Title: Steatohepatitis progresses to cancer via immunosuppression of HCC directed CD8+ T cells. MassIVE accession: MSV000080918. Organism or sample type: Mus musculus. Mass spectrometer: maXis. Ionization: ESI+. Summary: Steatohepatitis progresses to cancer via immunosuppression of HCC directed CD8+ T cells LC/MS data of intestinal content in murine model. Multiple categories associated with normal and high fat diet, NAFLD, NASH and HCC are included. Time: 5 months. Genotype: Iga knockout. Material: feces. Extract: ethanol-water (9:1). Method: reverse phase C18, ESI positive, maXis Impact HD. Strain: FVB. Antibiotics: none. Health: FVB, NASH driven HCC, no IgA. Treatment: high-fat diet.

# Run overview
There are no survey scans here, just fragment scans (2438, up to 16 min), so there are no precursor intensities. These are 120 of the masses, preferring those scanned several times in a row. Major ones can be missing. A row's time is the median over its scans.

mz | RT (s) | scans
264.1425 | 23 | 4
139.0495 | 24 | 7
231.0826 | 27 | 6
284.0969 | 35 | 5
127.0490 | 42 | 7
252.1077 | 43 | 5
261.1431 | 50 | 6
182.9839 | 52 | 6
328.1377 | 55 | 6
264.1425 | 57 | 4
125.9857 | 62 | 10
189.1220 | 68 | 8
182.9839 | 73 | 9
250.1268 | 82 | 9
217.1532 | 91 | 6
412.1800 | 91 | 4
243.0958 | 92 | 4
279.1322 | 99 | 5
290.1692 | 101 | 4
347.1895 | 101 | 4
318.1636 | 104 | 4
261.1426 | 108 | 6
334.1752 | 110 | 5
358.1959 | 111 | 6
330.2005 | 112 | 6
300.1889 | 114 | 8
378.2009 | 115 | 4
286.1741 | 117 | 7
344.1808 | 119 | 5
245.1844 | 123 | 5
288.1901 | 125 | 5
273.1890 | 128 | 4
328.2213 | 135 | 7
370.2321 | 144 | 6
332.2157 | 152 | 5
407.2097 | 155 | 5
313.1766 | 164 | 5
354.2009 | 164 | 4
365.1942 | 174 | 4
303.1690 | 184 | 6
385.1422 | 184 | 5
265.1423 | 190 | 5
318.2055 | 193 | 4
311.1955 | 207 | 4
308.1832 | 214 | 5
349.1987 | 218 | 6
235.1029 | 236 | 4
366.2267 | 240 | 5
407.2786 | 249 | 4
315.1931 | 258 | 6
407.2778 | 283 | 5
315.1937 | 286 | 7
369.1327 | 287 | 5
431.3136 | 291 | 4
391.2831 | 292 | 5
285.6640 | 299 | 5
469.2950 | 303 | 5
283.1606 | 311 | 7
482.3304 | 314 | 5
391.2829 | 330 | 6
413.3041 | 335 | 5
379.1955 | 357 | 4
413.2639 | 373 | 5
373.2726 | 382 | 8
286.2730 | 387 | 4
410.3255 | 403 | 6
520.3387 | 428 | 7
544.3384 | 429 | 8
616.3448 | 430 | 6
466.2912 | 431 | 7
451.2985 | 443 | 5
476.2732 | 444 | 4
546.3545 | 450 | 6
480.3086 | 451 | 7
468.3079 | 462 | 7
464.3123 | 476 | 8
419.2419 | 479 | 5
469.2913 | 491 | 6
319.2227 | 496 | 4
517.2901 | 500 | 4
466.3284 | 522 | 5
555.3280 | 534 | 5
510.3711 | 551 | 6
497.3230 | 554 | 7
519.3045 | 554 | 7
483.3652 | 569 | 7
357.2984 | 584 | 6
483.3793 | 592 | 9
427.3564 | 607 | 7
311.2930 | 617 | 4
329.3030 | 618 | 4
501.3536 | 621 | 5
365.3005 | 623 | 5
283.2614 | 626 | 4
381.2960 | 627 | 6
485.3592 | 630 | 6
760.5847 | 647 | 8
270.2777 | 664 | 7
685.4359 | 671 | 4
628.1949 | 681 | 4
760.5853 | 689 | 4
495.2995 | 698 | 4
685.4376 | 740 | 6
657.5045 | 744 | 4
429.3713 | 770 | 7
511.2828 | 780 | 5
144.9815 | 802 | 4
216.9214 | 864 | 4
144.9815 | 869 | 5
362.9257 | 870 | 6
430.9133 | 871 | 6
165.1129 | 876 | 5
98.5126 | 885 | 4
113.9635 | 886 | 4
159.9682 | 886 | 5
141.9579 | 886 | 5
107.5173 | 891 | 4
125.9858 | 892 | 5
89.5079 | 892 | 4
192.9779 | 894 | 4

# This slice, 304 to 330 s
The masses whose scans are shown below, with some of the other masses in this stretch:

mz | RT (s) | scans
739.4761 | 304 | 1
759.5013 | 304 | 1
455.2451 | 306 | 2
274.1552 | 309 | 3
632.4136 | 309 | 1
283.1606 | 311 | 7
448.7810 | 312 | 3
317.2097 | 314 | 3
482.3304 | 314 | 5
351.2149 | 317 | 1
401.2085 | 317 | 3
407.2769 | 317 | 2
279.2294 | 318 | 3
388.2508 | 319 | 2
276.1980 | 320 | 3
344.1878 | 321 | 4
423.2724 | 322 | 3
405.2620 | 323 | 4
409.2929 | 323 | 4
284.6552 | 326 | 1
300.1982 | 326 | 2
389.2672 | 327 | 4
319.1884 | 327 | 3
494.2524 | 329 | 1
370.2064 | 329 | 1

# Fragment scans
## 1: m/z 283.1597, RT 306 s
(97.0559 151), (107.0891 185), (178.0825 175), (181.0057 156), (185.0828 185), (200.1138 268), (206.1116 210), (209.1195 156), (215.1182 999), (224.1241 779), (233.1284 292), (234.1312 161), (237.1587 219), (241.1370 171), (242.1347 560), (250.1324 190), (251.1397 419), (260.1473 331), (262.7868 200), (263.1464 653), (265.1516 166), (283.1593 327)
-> Ion formula probably C12H24N2NaO4+. This scan alone may not settle the call. Much of the strong signal is not assigned to this ion.

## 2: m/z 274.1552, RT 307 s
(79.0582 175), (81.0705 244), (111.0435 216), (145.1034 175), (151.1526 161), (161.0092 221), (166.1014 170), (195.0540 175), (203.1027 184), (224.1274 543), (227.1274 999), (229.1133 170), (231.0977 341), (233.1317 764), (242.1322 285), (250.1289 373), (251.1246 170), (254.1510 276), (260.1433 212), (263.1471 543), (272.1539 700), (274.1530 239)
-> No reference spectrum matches. No confident formula. Precursor loses HF to 254.1510. Fragments with one fitting formula: 81.0705 C6H9+.

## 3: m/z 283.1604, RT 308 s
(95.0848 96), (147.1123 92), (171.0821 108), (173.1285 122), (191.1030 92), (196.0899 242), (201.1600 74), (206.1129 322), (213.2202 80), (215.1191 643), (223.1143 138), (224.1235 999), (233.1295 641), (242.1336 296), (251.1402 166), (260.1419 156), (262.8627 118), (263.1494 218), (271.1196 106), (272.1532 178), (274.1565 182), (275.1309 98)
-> Ion formula probably C12H24N2NaO4+. This scan alone may not settle the call. Much of the strong signal is not assigned to this ion.

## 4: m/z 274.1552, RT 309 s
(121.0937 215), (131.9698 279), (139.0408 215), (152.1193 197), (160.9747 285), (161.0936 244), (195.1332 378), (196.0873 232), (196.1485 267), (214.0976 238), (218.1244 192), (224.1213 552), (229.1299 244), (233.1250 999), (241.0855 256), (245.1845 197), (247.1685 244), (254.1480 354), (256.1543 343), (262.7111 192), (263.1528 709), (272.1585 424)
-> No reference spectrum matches. No confident formula. Precursor loses HF to 254.1480.

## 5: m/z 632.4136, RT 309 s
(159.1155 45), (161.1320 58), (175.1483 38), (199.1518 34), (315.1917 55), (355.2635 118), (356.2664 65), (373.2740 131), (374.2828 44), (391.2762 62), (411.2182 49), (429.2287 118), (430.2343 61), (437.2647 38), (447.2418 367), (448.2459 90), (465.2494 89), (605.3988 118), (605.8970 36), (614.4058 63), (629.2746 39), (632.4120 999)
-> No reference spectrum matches. No confident formula. Precursor loses H2O to 614.4058, HCN to 605.3988.

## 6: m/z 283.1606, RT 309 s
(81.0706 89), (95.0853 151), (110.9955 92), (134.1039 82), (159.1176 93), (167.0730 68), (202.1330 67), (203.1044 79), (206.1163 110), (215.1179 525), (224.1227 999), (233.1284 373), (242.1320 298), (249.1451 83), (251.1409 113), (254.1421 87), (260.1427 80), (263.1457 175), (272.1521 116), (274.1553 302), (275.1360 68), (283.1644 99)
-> Ion formula probably C12H24N2NaO4+. This scan alone may not settle the call. Much of the strong signal is not assigned to this ion.

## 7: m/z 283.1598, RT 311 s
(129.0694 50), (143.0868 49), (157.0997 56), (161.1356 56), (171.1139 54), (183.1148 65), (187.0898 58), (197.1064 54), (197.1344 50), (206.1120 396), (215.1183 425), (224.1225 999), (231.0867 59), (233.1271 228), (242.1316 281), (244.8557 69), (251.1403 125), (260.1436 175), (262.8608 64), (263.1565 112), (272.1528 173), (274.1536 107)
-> Ion formula probably C12H24N2NaO4+. This scan alone may not settle the call. Much of the strong signal is not assigned to this ion.

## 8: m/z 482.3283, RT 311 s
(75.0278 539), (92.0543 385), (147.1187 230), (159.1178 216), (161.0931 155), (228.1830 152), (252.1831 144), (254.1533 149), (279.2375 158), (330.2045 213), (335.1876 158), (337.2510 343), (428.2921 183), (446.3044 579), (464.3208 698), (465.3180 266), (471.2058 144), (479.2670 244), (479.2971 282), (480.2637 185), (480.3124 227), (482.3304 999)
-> Composition C27H48NO4S+; not identified further. This scan alone may not settle the call.

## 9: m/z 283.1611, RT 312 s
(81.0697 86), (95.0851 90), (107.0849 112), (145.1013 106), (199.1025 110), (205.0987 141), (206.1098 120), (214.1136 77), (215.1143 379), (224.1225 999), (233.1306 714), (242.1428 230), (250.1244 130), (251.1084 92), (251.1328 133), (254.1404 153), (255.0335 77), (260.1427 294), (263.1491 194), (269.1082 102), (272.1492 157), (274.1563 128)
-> Ion formula probably C12H24N2NaO4+. This scan alone may not settle the call. Much of the strong signal is not assigned to this ion.

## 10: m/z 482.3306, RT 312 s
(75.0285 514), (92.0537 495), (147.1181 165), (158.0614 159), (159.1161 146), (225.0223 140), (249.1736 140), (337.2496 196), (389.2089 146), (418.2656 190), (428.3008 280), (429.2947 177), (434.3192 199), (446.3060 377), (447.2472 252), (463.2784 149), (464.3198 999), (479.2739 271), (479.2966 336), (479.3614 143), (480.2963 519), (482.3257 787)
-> Composition C27H48NO4S+; not identified further. This scan alone may not settle the call.

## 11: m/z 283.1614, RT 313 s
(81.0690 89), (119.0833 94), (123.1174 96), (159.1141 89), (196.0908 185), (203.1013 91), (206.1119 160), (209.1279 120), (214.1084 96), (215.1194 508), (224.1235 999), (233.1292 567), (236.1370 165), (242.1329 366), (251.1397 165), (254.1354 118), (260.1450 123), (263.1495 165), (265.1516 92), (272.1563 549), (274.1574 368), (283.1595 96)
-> Ion formula probably C12H24N2NaO4+. This scan alone may not settle the call. Much of the strong signal is not assigned to this ion.

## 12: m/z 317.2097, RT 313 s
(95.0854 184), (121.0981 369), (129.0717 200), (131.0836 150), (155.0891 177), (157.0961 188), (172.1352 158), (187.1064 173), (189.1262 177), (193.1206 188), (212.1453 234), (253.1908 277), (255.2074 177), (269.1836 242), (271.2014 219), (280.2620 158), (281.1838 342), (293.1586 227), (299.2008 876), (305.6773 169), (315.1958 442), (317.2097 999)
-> Composition C20H29O3+; not identified further.

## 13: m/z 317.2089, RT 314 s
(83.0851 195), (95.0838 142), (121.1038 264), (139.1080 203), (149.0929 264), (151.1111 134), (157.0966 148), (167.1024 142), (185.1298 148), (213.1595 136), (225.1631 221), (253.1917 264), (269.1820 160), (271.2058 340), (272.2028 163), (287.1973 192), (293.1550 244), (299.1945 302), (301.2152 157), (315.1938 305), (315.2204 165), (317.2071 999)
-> Likely formula C20H28O3 ([M+H]+, ion C20H29O3+).

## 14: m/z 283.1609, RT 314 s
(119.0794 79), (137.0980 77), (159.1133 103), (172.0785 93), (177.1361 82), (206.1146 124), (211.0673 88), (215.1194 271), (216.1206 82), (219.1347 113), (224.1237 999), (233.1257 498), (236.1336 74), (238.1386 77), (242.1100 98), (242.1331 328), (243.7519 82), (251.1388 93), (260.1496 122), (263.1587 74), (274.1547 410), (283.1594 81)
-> Ion formula probably C12H24N2NaO4+. This scan alone may not settle the call.
Peaks:
  283.1594 C12H24N2NaO4+ precursor
  242.1331 C10H21NNaO4+ (loss of C2H3N)
  238.1386 C11H21NNaO3+ (loss of CH3NO)
  224.1237 C10H19NNaO3+ (loss of C2H5NO)
  211.0673 C7H12N2NaO4+ (loss of C5H12)
  206.1146 C10H17NNaO2+ (loss of C2H7NO2)
  177.1361 C9H18N2Na+

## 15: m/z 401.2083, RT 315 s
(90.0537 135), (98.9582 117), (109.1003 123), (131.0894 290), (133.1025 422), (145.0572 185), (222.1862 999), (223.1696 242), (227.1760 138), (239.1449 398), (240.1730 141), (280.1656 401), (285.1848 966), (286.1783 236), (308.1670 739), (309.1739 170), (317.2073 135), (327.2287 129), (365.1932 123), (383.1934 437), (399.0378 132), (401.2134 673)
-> Likely formula C19H32N2O5S ([M+H]+, ion C19H33N2O5S+). This scan alone may not settle the call.
Peaks:
  401.2134 C19H33N2O5S+ precursor
  327.2287 C17H31N2O4+ (loss of C2H2OS)
  317.2073 C15H29N2O5+ (loss of C4H4S)
  309.1739 C14H29O5S+ (loss of C5H4N2)
  308.1670 C17H26NO2S+ (loss of C2H7NO3)
  286.1783 C18H24NO2+
  285.1848 C16H29O2S+
  240.1730 C17H22N+
  239.1449 C14H23OS+
  227.1760 C12H23N2O2+
  223.1696 C14H23O2+
  222.1862 C14H24NO+
  133.1025 C7H17S+
  131.0894 C7H15S+
  109.1003 C8H13+
  90.0537 C3H8NO2+

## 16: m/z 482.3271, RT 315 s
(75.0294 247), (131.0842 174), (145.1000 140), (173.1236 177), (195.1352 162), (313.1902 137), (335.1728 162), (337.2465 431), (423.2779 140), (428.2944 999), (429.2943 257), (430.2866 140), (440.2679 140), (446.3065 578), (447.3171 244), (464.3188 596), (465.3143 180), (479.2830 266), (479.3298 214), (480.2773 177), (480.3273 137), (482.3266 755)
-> [M+H]+ of C27H47NO4S; a weak lead is CSCCNC(=O)CCC(C)C1CCC2C3C(O)CC4CC(O)CCC4(C)C3CC(O)C12C or something close to it. Likely class: Steroids and steroid derivatives. This scan alone may not settle the call.
Possible structures for C27H47NO4S [M+H]+ (probability):
  CSCCNC(=O)CCC(C)C1CCC2C3C(O)CC4CC(O)CCC4(C)C3CC(O)C12C, p=0.37
  CSCCNC(=O)CCC(C)C1CCC2C3C(O)C(O)C4CC(O)CCC4(C)C3CCC12C, p=0.11
  something else, p=0.52
Peaks:
  482.3266 C27H48NO4S+ precursor
  464.3188 C27H46NO3S+ (loss of H2O)
  446.3065 C27H44NO2S+ (loss of 2 H2O)
  428.2944 C27H42NOS+ (loss of 3 H2O)
  145.1000 C11H13+
  131.0842 C10H11+

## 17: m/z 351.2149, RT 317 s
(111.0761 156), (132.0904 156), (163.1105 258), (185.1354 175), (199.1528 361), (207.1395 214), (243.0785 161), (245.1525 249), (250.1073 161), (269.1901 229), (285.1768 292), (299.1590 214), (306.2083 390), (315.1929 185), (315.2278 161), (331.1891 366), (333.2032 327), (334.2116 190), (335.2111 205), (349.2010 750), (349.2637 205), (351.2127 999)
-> Composition C20H31O5+; not identified further.

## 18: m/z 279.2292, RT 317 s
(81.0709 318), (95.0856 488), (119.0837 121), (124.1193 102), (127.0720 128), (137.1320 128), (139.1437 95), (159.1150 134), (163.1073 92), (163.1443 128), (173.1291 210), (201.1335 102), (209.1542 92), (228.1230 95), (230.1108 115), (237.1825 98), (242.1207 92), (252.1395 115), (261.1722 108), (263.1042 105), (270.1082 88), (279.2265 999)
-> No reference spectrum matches. No confident formula. Precursor loses C3H6 to 237.1825. Fragments with one fitting formula: 95.0856 C7H11+.

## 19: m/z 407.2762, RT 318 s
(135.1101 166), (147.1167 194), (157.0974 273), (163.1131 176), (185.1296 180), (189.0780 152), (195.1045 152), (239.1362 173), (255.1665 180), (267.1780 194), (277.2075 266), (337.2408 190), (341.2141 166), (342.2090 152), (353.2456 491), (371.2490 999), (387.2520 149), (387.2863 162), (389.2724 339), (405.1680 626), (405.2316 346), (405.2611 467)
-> Composition C24H39O5+; not identified further. This scan alone may not settle the call. Much of the strong signal is not assigned to this ion.

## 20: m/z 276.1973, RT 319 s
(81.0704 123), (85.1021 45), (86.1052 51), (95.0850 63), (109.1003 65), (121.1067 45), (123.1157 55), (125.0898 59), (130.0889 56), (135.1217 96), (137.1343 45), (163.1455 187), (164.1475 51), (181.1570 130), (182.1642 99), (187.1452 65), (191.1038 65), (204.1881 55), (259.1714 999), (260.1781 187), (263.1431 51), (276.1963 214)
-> Ion formula probably C14H30NO2S+. This scan alone may not settle the call.
Peaks:
  276.1963 C14H30NO2S+ precursor
  259.1714 C14H27O2S+ (loss of NH3)
  181.1570 C12H21O+
  123.1157 C9H15+
  109.1003 C8H13+
  95.0850 C7H11+
  85.1021 C6H13+
  81.0704 C6H9+

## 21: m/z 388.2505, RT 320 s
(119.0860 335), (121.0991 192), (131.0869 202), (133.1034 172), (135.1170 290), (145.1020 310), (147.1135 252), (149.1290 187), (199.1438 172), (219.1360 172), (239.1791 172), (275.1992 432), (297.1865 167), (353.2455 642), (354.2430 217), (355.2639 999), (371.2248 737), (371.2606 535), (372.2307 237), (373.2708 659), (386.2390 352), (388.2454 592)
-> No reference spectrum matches. No confident formula. Precursor loses NH3 to 371.2248, C3H9NO2 to 297.1865. Fragments with one fitting formula: 135.1170 C10H15+, 119.0860 C9H11+.

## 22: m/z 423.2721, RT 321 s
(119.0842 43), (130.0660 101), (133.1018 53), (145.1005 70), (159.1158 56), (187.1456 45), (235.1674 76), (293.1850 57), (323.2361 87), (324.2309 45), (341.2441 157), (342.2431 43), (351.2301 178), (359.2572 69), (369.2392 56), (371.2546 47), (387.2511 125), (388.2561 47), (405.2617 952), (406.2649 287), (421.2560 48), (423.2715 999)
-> Likely formula C24H38O6 ([M+H]+, ion C24H39O6+).
Peaks:
  423.2715 C24H39O6+ precursor
  405.2617 C24H37O5+ (loss of H2O)
  387.2511 C24H35O4+ (loss of 2 H2O)
  369.2392 C24H33O3+ (loss of 3 H2O)
  359.2572 C23H35O3+ (loss of CH2O2 + H2O)
  351.2301 C24H31O2+
  341.2441 C23H33O2+
  323.2361 C23H31O+
  235.1674 C15H23O2+
  187.1456 C14H19+
  159.1158 C12H15+
  145.1005 C11H13+
  133.1018 C10H13+
  119.0842 C9H11+

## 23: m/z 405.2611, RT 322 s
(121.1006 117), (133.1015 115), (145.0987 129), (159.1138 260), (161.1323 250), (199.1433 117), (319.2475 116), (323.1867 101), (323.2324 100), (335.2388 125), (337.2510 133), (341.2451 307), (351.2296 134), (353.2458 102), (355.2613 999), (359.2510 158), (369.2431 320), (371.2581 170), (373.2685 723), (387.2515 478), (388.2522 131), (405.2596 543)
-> Composition C24H37O5+; not identified further.

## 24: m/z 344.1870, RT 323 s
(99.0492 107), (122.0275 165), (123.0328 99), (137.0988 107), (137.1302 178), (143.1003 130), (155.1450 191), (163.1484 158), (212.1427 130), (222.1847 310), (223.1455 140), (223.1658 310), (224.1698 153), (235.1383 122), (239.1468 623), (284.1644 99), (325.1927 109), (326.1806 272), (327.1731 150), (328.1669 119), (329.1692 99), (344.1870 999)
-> Ion formula probably C20H26NO4+. This scan alone may not settle the call.

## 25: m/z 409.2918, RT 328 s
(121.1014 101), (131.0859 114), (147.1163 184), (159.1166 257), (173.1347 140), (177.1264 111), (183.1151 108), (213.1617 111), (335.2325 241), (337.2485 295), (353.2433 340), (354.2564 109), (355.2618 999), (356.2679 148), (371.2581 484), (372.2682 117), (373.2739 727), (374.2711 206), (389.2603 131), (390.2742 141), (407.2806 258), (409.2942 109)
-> [M+H]+ of C24H40O5; probably Muricholic acid, CC(CCC(=O)O)C1CCC2C3C(O)C(O)C4CC(O)CCC4(C)C3CCC12C or a near isomer. Likely class: Steroids and steroid derivatives.
Possible structures for C24H40O5 [M+H]+ (probability):
  Muricholic acid, CC(CCC(=O)O)C1CCC2C3C(O)C(O)C4CC(O)CCC4(C)C3CCC12C, p=0.17
  3alpha,11beta,12beta-Trihydroxy-5beta-cholan-24-oic Acid, CC(CCC(=O)O)C1CCC2C3CCC4CC(O)CCC4(C)C3C(O)C(O)C12C, p=0.04
  3beta,5alpha,6beta-Trihydroxycholan-24-oic Acid, CC(CCC(=O)O)C1CCC2C3CC(O)C4(O)CC(O)CCC4(C)C3CCC12C, p=0.03
  something else, p=0.76
Peaks:
  409.2942 C24H41O5+ precursor
  373.2739 C24H37O3+ (loss of 2 H2O)
  355.2618 C24H35O2+ (loss of 3 H2O)
  337.2485 C24H33O+
  213.1617 C16H21+
  183.1151 C14H15+
  177.1264 C12H17O+
  159.1166 C12H15+
  147.1163 C11H15+
  131.0859 C10H11+
  121.1014 C9H13+

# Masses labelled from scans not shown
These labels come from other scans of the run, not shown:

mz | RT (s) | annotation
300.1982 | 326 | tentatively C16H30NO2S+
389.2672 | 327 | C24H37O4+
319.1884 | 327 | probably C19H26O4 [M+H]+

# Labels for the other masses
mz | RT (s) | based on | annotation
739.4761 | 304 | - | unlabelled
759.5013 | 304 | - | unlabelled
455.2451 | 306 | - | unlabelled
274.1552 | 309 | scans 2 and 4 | unlabelled
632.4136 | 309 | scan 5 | unlabelled
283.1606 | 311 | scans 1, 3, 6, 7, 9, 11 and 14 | tentatively C12H24N2NaO4+ (the spectrum may be mixed)
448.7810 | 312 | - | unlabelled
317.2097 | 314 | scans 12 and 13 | probably C20H28O3 [M+H]+
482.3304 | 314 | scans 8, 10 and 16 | tentatively CSCCNC(=O)CCC(C)C1CCC2C3C(O)CC4CC(O)CCC4(C)C3CC(O)C12C or an isomer, C27H47NO4S [M+H]+
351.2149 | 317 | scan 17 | probably C20H31O5+
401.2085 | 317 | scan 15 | probably C19H32N2O5S [M+H]+
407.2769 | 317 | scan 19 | probably C24H39O5+ (the spectrum may be mixed)
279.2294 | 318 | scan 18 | unlabelled
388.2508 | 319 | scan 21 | unlabelled
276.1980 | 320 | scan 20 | tentatively C14H30NO2S+
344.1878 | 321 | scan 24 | tentatively C20H26NO4+
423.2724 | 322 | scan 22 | probably C24H38O6 [M+H]+
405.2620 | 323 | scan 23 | probably C24H37O5+
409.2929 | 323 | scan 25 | likely Muricholic acid or an isomer, C24H40O5 [M+H]+
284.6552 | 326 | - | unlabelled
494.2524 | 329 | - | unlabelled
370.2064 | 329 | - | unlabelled